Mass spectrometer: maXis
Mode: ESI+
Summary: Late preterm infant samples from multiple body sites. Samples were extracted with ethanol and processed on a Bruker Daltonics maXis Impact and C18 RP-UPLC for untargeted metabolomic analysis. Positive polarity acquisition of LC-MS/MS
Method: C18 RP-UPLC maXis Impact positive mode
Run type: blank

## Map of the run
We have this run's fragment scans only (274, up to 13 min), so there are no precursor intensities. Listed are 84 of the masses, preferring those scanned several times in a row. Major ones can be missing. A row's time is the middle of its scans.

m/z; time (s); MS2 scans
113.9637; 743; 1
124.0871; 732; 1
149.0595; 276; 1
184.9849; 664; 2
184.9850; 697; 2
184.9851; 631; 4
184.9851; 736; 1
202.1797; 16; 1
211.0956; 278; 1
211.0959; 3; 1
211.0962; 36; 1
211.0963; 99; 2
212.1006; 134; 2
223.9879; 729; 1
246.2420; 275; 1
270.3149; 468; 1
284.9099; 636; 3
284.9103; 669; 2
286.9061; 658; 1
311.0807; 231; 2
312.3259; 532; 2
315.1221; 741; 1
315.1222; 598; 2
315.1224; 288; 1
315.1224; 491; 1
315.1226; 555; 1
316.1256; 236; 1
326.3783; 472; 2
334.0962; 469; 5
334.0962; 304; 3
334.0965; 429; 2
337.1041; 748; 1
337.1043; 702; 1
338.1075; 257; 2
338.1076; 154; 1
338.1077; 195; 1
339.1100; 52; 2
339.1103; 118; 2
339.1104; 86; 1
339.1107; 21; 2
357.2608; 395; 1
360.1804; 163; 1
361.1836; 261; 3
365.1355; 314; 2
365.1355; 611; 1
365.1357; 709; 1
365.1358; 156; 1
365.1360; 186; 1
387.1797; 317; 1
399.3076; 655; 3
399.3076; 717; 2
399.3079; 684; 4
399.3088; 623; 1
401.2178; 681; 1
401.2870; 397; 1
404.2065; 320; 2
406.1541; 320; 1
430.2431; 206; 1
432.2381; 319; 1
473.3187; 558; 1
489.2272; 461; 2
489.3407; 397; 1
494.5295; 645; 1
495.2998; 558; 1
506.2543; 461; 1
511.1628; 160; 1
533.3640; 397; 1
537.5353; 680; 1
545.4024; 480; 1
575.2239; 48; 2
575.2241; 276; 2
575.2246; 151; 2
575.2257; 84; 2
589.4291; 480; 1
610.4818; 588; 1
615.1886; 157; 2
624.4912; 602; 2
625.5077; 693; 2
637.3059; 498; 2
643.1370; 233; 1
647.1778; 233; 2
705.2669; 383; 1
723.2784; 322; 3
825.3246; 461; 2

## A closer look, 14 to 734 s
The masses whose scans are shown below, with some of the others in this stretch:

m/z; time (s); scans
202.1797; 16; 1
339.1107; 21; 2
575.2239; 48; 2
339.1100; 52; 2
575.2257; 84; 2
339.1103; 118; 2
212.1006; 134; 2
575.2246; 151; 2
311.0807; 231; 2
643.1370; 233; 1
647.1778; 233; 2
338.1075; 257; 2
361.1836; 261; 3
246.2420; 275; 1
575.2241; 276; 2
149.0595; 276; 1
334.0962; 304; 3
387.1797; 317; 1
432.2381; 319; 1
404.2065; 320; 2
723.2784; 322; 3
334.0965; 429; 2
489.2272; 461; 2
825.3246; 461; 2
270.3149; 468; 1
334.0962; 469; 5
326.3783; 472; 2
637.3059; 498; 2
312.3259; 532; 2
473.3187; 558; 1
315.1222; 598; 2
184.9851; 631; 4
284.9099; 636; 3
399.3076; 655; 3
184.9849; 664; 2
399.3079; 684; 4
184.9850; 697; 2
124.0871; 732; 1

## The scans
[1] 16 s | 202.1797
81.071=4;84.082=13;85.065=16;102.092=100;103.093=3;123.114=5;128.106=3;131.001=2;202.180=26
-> Putatively 4-Hydroxy-1-(2-hydroxyethyl)-2,2,6,6-tetramethylpiperidine (C11H23NO2, [M+H]+): CC1(C)CC(O)CC(C)(C)N1CCO.
Peak assignments:
  202.180 = precursor
  128.106 = C7H14NO+
  102.092 = C5H12NO+
  85.065 = C5H9O+
  84.082 = C5H10N+ tetrahydropyridinium (piperidine type)
  81.071 = C6H9+

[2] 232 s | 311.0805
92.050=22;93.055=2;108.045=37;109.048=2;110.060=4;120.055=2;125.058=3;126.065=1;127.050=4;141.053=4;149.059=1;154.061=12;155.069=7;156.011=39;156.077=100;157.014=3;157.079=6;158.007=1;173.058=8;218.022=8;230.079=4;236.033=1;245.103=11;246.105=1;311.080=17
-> [M+H]+ of C12H14N4O4S, probably Sulfadimethoxine, COc1cc(NS(=O)(=O)c2ccc(N)cc2)nc(OC)n1. Class: Benzene and substituted derivatives.
Structure candidates for C12H14N4O4S [M+H]+, most likely first:
  Sulfadimethoxine, COc1cc(NS(=O)(=O)c2ccc(N)cc2)nc(OC)n1 0.79
  sulphamoprine, COc1cc(OC)nc(NS(=O)(=O)c2ccc(N)cc2)n1 0.09
  Sulfadoxine, COc1ncnc(NS(=O)(=O)c2ccc(N)cc2)c1OC 0.05
  other 0.07
Peak assignments:
  311.080 = precursor
  245.103 = C12H13N4O2+
  156.077 = C6H10N3O2+
  156.011 = C6H6NO2S+
  154.061 = C6H8N3O2+
  108.045 = C6H6NO+
  92.050 = C6H6N+

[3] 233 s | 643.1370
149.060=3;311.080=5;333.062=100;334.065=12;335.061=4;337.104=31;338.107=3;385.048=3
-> Elutes with scan 2, and the two masses fit one molecule, C12H14N4O4S, as [M+H]+ there and [2M+Na]+ here. So this ion is probably C24H28N8NaO8S2+.

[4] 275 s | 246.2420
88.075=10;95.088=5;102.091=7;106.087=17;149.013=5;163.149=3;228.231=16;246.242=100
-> The ion is C14H32NO2+.
Peak assignments:
  246.242 = precursor
  228.231 = C14H30NO+

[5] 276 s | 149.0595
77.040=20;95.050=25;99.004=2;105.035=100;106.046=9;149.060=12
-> The ion is C9H9O2+. Possibly formed in the source.
Peak assignments:
  149.060 = precursor
  105.035 = C7H5O+
  95.050 = C6H7O+
  77.040 = C6H5+

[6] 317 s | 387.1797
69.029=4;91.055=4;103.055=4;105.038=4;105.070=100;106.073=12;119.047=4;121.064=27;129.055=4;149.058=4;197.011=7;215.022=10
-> Ion C22H27O6+, likely [M+H]+ of C22H26O6; structure open.
Structure candidates for C22H26O6 [M+H]+, most likely first:
  Cc1ccc(C2OC3COC(c4ccc(C)cc4)OC3C(C(O)CO)O2)cc1 0.51
  Cc1ccc(C2OCC(C3OC(c4ccc(C)cc4)OC3C(O)CO)O2)cc1 0.05
  Cc1ccc(C2OCC(C(O)C(O)C3COC(c4ccc(C)cc4)O3)O2)cc1 0.04
  other 0.40
Peak assignments:
  129.055 = C6H9O3+
  121.064 = C8H9O+
  105.070 = C8H9+

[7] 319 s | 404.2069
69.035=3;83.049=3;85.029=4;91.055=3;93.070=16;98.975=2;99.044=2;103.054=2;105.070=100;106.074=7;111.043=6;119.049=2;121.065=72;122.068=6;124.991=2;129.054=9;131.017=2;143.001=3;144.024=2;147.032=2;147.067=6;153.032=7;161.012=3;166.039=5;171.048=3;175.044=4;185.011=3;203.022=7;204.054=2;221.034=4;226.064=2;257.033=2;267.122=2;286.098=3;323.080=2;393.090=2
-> Appears at about the same time as scan 6, and together they fit one molecule, C22H26O6, as [M+H]+ there and [M+NH4]+ here. So this ion is probably C22H30NO6+.
Structure candidates for C22H26O6 [M+NH4]+, most likely first:
  Cc1ccc(C2OC3COC(c4ccc(C)cc4)OC3C(C(O)CO)O2)cc1 0.47
  Cc1ccc(C2OCC(C(O)C(O)C3COC(c4ccc(C)cc4)O3)O2)cc1 0.09
  Cc1ccccc1C1OC2COC(c3ccccc3C)OC2C(C(O)CO)O1 0.04
  Cc1ccc(C2OCC(C3OC(c4ccc(C)cc4)OC3C(O)CO)O2)cc1 0.03
  other 0.37
Peak assignments:
  147.067 = C6H11O4+
  129.054 = C6H9O3+
  121.065 = C8H9O+
  111.043 = C6H7O2+
  105.070 = C8H9+
  93.070 = C7H9+

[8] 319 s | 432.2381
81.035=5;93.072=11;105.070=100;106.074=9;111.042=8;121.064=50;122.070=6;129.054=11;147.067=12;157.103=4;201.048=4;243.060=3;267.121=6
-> Ion C24H34NO6+, likely [M+NH4]+ of C24H30O6; structure open.
Peak assignments:
  267.121 = C14H19O5+
  147.067 = C6H11O4+
  129.054 = C6H9O3+
  121.064 = C8H9O+
  105.070 = C8H9+
  93.072 = C7H9+
  81.035 = C5H5O+

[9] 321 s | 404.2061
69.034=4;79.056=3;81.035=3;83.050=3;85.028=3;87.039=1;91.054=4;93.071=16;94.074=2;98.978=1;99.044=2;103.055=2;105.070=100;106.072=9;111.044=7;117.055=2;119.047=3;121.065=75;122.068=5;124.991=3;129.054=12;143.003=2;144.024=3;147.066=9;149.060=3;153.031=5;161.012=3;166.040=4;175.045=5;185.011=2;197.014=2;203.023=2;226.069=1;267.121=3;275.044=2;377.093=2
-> Appears at about the same time as scan 6, and the two masses fit one molecule, C22H26O6, as [M+H]+ there and [M+NH4]+ here. The ion is then C22H30NO6+.
Structure candidates for C22H26O6 [M+NH4]+, most likely first:
  Cc1ccc(C2OC3COC(c4ccc(C)cc4)OC3C(C(O)CO)O2)cc1 0.47
  Cc1ccc(C2OCC(C(O)C(O)C3COC(c4ccc(C)cc4)O3)O2)cc1 0.09
  Cc1ccccc1C1OC2COC(c3ccccc3C)OC2C(C(O)CO)O1 0.04
  Cc1ccc(C2OCC(C3OC(c4ccc(C)cc4)OC3C(O)CO)O2)cc1 0.03
  other 0.37
Peak assignments:
  147.066 = C6H11O4+
  129.054 = C6H9O3+
  121.065 = C8H9O+
  111.044 = C6H7O2+
  105.070 = C8H9+
  93.071 = C7H9+

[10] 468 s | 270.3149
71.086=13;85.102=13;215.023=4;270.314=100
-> The ion is C18H40N+. Class: Organonitrogen compounds.
Peak assignments:
  270.314 = precursor
  85.102 = C6H13+
  71.086 = C5H11+

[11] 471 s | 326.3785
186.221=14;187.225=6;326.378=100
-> [M]+ of C22H48N: Didecyl-dimethylammonium, CCCCCCCCCC[N+](C)(C)CCCCCCCCCC, or an isomer much like it. Class: Organonitrogen compounds.
Peak assignments:
  326.378 = precursor
  186.221 = C12H28N+

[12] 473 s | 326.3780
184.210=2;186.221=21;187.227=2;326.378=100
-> [M]+ of C22H48N: Didecyl-dimethylammonium, CCCCCCCCCC[N+](C)(C)CCCCCCCCCC, or an isomer much like it. Class: Organonitrogen compounds.
Peak assignments:
  326.378 = precursor
  186.221 = C12H28N+

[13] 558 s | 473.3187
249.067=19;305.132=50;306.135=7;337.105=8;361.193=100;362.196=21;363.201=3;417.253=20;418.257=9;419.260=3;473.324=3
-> Ion C29H46O3P+, likely [M+H]+ of C29H45O3P; structure open.
Structure candidates for C29H45O3P [M+H]+, most likely first:
  CC(C)(C)c1ccc(OP(C)(=O)Oc2ccc(C(C)(C)C)cc2C(C)(C)C)c(C(C)(C)C)c1 0.25
  bis(2,4-ditert-butylphenyl) methyl phosphite, COP(Oc1ccc(C(C)(C)C)cc1C(C)(C)C)Oc1ccc(C(C)(C)C)cc1C(C)(C)C 0.14
  Cc1cc(C(C)(C)C)c(OP(O)Oc2ccc(C(C)(C)C)cc2C(C)(C)C)c(C(C)(C)C)c1 0.11
  other 0.50
Peak assignments:
  473.324 = precursor
  417.253 = C25H38O3P+
  361.193 = C21H30O3P+
  305.132 = C17H22O3P+
  249.067 = C13H14O3P+

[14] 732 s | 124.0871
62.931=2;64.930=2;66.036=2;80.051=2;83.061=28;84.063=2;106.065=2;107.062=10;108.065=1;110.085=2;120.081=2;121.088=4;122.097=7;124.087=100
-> The ion is C6H10N3+. Class: Diazines.
Peak assignments:
  124.087 = precursor
  107.062 = C6H7N2+
  83.061 = C4H7N2+
  80.051 = C5H6N+

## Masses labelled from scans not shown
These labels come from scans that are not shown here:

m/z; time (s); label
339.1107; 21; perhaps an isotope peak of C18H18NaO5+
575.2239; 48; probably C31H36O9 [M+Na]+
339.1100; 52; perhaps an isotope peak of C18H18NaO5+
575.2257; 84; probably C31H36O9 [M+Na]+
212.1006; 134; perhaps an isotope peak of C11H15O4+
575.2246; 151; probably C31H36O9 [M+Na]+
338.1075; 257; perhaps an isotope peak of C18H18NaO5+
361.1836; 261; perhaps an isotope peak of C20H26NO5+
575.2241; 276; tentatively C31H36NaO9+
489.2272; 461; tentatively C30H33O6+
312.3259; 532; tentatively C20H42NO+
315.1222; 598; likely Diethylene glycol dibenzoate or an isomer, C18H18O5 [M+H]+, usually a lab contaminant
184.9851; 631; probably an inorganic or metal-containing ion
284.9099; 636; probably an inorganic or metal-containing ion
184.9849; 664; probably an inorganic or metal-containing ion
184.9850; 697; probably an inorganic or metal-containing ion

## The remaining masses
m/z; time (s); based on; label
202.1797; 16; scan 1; putatively 4-Hydroxy-1-(2-hydroxyethyl)-2,2,6,6-tetramethylpiperidine, C11H23NO2 [M+H]+, usually a lab contaminant
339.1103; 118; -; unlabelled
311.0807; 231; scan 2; likely Sulfadimethoxine, C12H14N4O4S [M+H]+, often an added standard
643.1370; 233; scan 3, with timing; probably [2M+Na]+ of the molecule that gives 311.0807 (likely Sulfadimethoxine), often an added standard
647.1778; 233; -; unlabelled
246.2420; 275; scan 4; C14H32NO2+
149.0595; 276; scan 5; C9H9O2+
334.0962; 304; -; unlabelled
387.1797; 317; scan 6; probably C22H26O6 [M+H]+
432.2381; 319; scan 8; probably C24H30O6 [M+NH4]+
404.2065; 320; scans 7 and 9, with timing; probably [M+NH4]+ of the molecule that gives 387.1797 (C22H26O6)
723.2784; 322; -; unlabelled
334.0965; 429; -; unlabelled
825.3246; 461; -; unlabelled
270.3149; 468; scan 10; C18H40N+
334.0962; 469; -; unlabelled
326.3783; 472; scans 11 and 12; Didecyl-dimethylammonium or an isomer, C22H48N [M]+, usually a lab contaminant
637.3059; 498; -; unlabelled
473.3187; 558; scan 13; probably C29H45O3P [M+H]+
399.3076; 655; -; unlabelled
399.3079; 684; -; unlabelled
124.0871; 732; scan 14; C6H10N3+

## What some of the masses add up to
- At 231 s, 2 masses probably come from one molecule, likely Sulfadimethoxine (C12H14N4O4S), often an added standard: 311.0807 [M+H]+ and 643.1370 [2M+Na]+.
- At 317 s, 2 masses probably come from one molecule, C22H26O6: 387.1797 [M+H]+ and 404.2065 [M+NH4]+.